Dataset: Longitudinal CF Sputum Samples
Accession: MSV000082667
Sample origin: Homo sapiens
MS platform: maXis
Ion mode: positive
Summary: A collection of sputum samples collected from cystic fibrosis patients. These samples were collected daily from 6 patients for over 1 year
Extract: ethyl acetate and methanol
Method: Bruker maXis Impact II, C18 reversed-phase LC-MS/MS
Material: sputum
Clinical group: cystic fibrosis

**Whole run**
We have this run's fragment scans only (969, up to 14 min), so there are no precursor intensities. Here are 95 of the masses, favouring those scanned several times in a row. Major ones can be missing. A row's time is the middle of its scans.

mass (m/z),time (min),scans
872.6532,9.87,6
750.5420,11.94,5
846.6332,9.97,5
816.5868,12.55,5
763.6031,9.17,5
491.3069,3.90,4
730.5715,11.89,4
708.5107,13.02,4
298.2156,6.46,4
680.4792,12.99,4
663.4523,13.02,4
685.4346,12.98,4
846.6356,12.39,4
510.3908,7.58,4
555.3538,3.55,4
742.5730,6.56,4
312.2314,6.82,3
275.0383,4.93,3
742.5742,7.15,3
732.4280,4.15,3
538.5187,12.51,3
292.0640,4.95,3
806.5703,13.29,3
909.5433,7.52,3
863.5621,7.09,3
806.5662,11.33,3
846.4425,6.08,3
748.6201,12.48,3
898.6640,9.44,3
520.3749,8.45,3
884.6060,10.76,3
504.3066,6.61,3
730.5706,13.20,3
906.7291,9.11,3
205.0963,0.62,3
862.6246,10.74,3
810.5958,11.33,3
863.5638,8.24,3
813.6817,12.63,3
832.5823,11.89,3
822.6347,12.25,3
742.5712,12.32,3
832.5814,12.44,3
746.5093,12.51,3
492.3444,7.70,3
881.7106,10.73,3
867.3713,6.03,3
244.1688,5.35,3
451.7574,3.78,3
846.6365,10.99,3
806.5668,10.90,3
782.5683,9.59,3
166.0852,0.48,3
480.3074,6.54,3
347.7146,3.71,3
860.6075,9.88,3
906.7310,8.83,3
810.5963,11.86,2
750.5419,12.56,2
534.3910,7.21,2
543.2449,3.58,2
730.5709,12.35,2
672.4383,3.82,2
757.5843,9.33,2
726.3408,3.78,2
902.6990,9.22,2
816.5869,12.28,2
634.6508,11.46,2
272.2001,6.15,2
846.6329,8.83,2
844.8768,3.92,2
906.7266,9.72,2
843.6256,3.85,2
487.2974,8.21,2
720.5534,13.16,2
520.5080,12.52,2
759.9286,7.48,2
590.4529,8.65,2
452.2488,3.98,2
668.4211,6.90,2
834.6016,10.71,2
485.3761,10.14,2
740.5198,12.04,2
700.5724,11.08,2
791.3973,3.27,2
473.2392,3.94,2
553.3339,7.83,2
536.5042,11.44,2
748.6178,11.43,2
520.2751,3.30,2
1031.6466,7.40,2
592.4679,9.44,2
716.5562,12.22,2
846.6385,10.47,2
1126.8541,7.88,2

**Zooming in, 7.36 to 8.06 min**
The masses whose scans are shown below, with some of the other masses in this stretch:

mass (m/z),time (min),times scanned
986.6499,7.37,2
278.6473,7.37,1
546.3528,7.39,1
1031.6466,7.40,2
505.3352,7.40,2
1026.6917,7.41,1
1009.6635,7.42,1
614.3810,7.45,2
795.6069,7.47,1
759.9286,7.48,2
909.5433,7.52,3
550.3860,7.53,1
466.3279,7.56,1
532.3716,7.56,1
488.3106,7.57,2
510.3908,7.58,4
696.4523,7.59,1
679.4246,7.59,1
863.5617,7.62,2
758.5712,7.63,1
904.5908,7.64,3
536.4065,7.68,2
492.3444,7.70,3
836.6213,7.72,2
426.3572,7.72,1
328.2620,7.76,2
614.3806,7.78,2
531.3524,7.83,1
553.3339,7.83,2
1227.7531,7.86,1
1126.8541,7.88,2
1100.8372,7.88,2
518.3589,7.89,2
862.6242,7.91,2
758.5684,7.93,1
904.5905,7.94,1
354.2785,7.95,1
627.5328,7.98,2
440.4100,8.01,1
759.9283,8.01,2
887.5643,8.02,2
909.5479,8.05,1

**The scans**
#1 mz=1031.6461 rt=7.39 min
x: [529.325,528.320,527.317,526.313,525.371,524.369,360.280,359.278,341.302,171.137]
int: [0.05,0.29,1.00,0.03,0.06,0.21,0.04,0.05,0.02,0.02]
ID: Ion formula probably C52H96NaO18+. Some main peaks are unassigned, so the spectrum may be mixed.

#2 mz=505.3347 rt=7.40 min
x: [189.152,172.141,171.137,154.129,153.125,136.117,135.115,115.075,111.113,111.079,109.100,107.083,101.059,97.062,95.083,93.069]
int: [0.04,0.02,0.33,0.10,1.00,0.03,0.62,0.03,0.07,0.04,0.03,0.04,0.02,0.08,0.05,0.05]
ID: Rha-C10-C10, C26H48O9, [M+H]+, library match (level 2). SMILES CCCCCCCC(CC(=O)O)OC(=O)CC(CCCCCCC)OC1OC(C)C(O)C(O)C1O A positional isomer or stereoisomer could give the same spectrum.
Peaks:
  93.069 C7H9+
  101.059 C5H9O2+
  109.100 C8H13+
  111.079 C7H11O+
  115.075 C6H11O2+
  135.115 C10H15+
  171.137 C10H19O2+

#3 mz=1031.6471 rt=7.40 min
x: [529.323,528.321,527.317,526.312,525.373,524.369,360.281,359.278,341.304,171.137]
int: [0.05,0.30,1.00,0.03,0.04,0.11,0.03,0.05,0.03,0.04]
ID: Appears at about the same time as scan 2, and the two masses fit one molecule, C26H48O9, as [M+H]+ there and [2M+Na]+ here. The ion is then C52H96NaO18+.

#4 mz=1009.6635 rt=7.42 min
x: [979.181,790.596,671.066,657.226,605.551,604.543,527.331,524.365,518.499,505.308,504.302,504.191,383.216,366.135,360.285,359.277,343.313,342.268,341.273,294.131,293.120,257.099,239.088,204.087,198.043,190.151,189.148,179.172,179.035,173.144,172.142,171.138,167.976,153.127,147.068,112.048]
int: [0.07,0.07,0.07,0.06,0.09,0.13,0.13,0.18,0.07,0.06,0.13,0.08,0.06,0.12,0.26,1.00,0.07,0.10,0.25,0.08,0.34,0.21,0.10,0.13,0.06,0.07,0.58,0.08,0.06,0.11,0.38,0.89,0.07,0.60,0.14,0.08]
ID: Comes out with scan 2, and together they fit one molecule, C26H48O9, as [M+H]+ there and [2M+H]+ here. Tentatively Rha-C10-C10, CCCCCCCC(CC(=O)O)OC(=O)CC(CCCCCCC)OC1OC(C)C(O)C(O)C1O or a related isomer (C26H48O9, [2M+H]+). (p = 0.70). Class: Fatty Acyls. Another ion of the same compound would help confirm this.
Peaks:
  153.127 C10H17O+
  189.148 C10H21O3+
  257.099 C12H17O6+
  293.120 C12H21O8+
  359.277 C20H39O5+
  504.302 C29H44O7+•

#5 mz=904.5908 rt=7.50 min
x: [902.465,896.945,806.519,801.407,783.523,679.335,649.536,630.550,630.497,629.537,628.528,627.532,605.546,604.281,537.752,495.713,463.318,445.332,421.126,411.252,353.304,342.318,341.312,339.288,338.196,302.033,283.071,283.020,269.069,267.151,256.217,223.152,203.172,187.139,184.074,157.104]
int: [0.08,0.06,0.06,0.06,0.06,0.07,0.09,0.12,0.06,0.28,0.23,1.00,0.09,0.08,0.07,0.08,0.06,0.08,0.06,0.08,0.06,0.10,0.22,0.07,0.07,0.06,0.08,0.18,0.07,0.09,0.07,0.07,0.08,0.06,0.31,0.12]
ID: Ion formula probably C47H87NO13P+. (p = 0.75).
Peaks:
  223.152 C10H23O5+
  283.020 C8H12O9P+
  283.071 C13H16O5P+
  339.288 C21H39O3+
  353.304 C22H41O3+
  411.252 C26H35O4+
  421.126 C24H21O7+
  463.318 C31H43O3+
  604.281 C28H47NO11P+
  605.546 C39H73O4+
  627.532 C41H71O4+
  628.528 C40H70NO4+
  630.497 C39H69NO3P+
  630.550 C41H74O4+•
  649.536 C40H73O6+

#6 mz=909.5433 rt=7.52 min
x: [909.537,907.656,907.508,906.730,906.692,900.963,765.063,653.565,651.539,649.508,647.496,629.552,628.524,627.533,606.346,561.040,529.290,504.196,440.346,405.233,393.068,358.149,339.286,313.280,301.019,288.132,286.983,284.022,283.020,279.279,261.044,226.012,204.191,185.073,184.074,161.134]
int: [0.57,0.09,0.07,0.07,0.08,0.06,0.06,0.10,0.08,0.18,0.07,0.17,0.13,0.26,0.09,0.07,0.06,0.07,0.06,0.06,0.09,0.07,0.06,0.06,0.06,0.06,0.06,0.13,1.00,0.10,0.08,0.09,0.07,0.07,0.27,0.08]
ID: Likely the lipid PI 38:4 (C47H83O13P, [M+Na]+). (p = 0.75).
Peaks:
  529.290 C27H46O8P+
  627.533 C41H71O4+
  909.537 precursor

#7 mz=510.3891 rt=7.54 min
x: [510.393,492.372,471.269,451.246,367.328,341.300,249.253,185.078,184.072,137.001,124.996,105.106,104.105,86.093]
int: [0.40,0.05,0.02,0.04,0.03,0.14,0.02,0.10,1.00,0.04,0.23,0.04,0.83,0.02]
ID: Likely formula C26H56NO6P ([M+H]+, ion C26H57NO6P+). A better scan would help confirm this. (p = 0.91).
Peaks:
  104.105 C5H14NO+
  510.393 precursor

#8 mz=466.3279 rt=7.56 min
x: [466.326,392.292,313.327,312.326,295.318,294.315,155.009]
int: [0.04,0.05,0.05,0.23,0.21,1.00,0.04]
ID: LPE O-18:1, C23H48NO6P, [M+H]+ (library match).
Peaks:
  155.009 C3H8O5P+
  294.315 C20H40N+
  466.326 precursor

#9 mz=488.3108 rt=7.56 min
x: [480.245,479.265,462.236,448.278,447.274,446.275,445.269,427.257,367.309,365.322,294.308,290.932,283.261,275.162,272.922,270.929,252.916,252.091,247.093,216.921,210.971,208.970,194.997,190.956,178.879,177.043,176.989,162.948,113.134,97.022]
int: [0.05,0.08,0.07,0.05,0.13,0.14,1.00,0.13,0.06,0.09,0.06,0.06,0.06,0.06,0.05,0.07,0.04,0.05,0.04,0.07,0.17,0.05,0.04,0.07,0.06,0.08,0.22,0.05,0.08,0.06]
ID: Comes out with scan 8, and the two masses fit one molecule, C23H48NO6P, as [M+H]+ there and [M+Na]+ here. So this ion is probably C23H48NNaO6P+.

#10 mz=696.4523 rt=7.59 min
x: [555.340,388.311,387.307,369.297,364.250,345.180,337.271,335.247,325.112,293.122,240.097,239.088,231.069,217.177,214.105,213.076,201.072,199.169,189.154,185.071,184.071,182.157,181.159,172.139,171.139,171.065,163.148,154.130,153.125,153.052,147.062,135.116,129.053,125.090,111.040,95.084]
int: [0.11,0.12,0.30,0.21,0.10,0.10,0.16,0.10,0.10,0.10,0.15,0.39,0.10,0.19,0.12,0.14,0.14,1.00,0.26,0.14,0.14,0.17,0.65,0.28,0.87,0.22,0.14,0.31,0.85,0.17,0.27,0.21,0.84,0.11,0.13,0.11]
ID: Likely formula C34H62O13 ([M+NH4]+, ion C34H66NO13+).

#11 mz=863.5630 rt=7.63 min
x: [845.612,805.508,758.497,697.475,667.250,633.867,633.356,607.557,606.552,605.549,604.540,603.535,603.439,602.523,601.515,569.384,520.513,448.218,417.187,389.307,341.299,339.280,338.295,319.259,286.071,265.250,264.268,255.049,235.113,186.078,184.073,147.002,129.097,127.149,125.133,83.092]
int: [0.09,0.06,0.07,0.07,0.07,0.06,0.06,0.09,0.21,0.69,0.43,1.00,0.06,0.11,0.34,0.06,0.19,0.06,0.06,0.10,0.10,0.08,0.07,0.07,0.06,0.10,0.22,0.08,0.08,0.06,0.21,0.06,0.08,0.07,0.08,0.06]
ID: Ion formula probably C45H84O13P+. (p = 0.81). Class: Glycerophospholipids.
Peaks:
  255.049 C11H11O7+
  265.250 C18H33O+
  319.259 C21H35O2+
  601.515 C39H69O4+
  602.523 C39H70O4+•
  603.439 C33H63O9+
  605.549 C39H73O4+
  633.356 C28H58O13P+
  697.475 C39H70O8P+

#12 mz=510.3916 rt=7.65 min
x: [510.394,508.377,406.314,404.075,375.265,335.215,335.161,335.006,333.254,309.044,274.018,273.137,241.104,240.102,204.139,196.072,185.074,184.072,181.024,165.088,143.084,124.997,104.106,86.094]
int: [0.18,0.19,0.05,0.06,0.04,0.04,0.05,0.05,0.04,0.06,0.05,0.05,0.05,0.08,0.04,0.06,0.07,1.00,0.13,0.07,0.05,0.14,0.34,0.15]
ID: Tentatively the lipid LPC O-18:0 (C26H56NO6P, [M+H]+). (p = 0.51).
Peaks:
  104.106 C5H14NO+
  143.084 C11H11+
  181.024 C5H10O5P+
  196.072 C6H15NO4P+
  333.254 C18H38O3P+

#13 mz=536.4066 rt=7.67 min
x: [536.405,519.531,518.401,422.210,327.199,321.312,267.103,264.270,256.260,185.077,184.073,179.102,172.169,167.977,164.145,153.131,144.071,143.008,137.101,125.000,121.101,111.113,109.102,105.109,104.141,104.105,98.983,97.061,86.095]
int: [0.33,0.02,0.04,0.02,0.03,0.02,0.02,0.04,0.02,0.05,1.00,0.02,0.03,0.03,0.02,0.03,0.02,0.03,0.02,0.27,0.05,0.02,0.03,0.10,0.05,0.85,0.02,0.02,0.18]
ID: Composition C28H59NO6P+; not identified further. A better scan would help confirm this.

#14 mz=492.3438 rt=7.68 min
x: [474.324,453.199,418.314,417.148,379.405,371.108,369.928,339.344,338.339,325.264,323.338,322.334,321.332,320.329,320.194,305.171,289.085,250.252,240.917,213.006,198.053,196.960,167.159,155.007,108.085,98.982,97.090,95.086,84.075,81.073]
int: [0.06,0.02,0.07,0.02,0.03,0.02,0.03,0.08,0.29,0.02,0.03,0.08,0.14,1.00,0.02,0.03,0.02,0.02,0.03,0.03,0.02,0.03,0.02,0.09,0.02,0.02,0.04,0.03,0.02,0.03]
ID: Tentatively the lipid LPE O-20:2 (C25H50NO6P, [M+H]+). A better scan would help confirm this. (p = 0.60).
Peaks:
  320.329 C22H42N+
  338.339 C22H44NO+

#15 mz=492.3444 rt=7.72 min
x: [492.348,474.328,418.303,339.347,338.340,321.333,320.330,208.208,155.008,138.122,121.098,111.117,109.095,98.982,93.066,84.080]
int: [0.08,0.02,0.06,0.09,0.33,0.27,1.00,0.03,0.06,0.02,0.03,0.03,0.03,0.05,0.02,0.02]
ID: Likely the lipid LPE O-20:2 (C25H50NO6P, [M+H]+). (p = 0.86).
Peaks:
  320.330 C22H42N+
  338.340 C22H44NO+
  418.303 C22H45NO4P+ (C3H6O2 lost)

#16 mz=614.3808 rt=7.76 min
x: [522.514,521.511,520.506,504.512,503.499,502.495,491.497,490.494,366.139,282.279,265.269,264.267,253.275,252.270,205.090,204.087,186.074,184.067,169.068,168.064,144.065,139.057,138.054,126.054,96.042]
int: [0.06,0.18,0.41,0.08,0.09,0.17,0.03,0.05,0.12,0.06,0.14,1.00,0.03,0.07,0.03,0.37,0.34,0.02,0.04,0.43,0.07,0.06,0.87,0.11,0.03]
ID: Low-mass fragments fit 144.065 C6H10NO3+, 126.054 C6H8NO2+. No formula scored well. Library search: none.

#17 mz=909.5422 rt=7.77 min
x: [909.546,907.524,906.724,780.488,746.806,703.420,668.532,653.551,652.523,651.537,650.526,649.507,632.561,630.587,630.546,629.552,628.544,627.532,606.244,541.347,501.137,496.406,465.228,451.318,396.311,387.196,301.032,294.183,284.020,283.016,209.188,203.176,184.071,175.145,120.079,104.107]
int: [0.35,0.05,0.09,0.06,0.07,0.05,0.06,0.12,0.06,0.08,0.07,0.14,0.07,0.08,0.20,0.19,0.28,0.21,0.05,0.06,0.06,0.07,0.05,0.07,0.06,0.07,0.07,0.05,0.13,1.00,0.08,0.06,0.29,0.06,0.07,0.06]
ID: Likely the lipid PI 38:4 (C47H83O13P, [M+Na]+). (p = 0.75).
Peaks:
  209.188 C14H25O+
  283.016 C6H13NaO9P+
  301.032 C15H9O7+
  387.196 C17H32NaO8+
  451.318 C30H43O3+
  627.532 C41H71O4+
  909.546 precursor

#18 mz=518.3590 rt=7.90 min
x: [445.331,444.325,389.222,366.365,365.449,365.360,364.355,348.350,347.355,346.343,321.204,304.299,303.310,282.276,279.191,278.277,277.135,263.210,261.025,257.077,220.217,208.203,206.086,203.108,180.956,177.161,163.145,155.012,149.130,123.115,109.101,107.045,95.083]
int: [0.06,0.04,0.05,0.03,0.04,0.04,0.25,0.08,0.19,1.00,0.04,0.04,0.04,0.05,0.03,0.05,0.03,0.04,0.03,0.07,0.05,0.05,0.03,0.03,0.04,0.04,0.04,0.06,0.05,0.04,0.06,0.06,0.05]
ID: Tentatively the lipid LPE O-22:3 (C27H52NO6P, [M+H]+). A better scan would help confirm this. (p = 0.69).
Peaks:
  109.101 C8H13+
  149.130 C11H17+
  208.203 C14H26N+
  282.276 C18H36NO+
  346.343 C24H44N+
  364.355 C24H46NO+

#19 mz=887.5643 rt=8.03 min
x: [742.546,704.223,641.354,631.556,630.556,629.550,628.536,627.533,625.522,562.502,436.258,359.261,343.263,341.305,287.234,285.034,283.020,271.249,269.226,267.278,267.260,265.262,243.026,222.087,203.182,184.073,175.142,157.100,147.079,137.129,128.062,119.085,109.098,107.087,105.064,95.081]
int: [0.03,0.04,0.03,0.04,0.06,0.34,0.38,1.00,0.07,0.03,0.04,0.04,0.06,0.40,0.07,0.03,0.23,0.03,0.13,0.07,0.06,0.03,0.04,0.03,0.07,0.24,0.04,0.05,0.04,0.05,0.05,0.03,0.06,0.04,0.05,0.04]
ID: Tentatively the lipid PI 38:4 (C47H83O13P, [M+H]+). (p = 0.52).
Peaks:
  147.079 C10H11O+
  157.100 C12H13+
  269.226 C20H29+
  287.234 C20H31O+
  627.533 C41H71O4+

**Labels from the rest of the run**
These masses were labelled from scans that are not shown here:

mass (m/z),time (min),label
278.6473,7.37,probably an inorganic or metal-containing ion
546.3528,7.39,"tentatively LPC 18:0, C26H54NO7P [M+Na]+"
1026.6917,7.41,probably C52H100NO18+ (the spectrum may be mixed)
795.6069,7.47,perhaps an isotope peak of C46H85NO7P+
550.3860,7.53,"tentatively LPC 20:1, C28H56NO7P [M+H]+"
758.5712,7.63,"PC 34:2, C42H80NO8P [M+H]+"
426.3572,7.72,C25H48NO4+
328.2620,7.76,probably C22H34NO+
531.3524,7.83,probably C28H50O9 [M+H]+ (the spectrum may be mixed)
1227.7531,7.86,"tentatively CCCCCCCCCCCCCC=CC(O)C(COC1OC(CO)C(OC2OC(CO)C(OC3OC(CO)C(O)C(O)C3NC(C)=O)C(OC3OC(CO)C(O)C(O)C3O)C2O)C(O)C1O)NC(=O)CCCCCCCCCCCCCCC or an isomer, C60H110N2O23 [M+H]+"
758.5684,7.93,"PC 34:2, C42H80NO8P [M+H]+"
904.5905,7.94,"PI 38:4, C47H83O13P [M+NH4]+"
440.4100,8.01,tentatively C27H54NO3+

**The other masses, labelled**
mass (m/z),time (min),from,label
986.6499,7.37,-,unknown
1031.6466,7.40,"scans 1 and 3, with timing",probably [2M+Na]+ of the molecule that gives 505.3352 (putatively Rha-C10-C10 or an isomer)
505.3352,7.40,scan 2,"putatively Rha-C10-C10 or an isomer, C26H48O9 [M+H]+"
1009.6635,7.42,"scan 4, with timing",probably [2M+H]+ of the molecule that gives 505.3352 (putatively Rha-C10-C10 or an isomer)
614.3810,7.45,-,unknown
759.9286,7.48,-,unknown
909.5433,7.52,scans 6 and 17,"likely PI 38:4, C47H83O13P [M+Na]+"
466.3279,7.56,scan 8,"putatively LPE O-18:1, C23H48NO6P [M+H]+"
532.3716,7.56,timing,probably [M+Na]+ of the molecule that gives 510.3908 (tentatively LPC O-18:0)
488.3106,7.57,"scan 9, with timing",probably [M+Na]+ of the molecule that gives 466.3279 (putatively LPE O-18:1)
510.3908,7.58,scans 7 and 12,"tentatively LPC O-18:0, C26H56NO6P [M+H]+"
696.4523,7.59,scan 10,probably C34H62O13 [M+NH4]+
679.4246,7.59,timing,probably [M+H]+ of the molecule that gives 696.4523 (C34H62O13)
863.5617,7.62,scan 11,tentatively C45H84O13P+
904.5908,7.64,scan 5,tentatively C47H87NO13P+
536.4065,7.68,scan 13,probably C28H59NO6P+
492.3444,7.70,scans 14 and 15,"likely LPE O-20:2, C25H50NO6P [M+H]+"
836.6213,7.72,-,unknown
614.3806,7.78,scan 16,unknown
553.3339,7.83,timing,probably [M+Na]+ of the molecule that gives 531.3524 (C28H50O9)
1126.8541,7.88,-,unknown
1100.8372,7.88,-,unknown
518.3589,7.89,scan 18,"tentatively LPE O-22:3, C27H52NO6P [M+H]+"
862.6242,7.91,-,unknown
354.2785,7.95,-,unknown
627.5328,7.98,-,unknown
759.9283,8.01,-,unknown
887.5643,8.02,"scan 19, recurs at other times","tentatively PI 38:4, C47H83O13P [M+H]+ (perhaps background, or a peak's tail)"
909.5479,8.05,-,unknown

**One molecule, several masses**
- At 7.40 min, 3 masses probably come from one molecule, putatively Rha-C10-C10 or an isomer (C26H48O9): 505.3352 [M+H]+, 1009.6635 [2M+H]+ and 1031.6466 [2M+Na]+.
- At 7.56 min, 2 masses probably come from one molecule, putatively LPE O-18:1 (C23H48NO6P): 466.3279 [M+H]+ and 488.3106 [M+Na]+.
- At 7.58 min, 2 masses probably come from one molecule, tentatively LPC O-18:0 (C26H56NO6P): 510.3908 [M+H]+ and 532.3716 [M+Na]+.
- At 7.59 min, 2 masses probably come from one molecule, C34H62O13: 696.4523 [M+NH4]+ and 679.4246 [M+H]+.
- At 7.83 min, 2 masses probably come from one molecule, C28H50O9: 531.3524 [M+H]+ and 553.3339 [M+Na]+.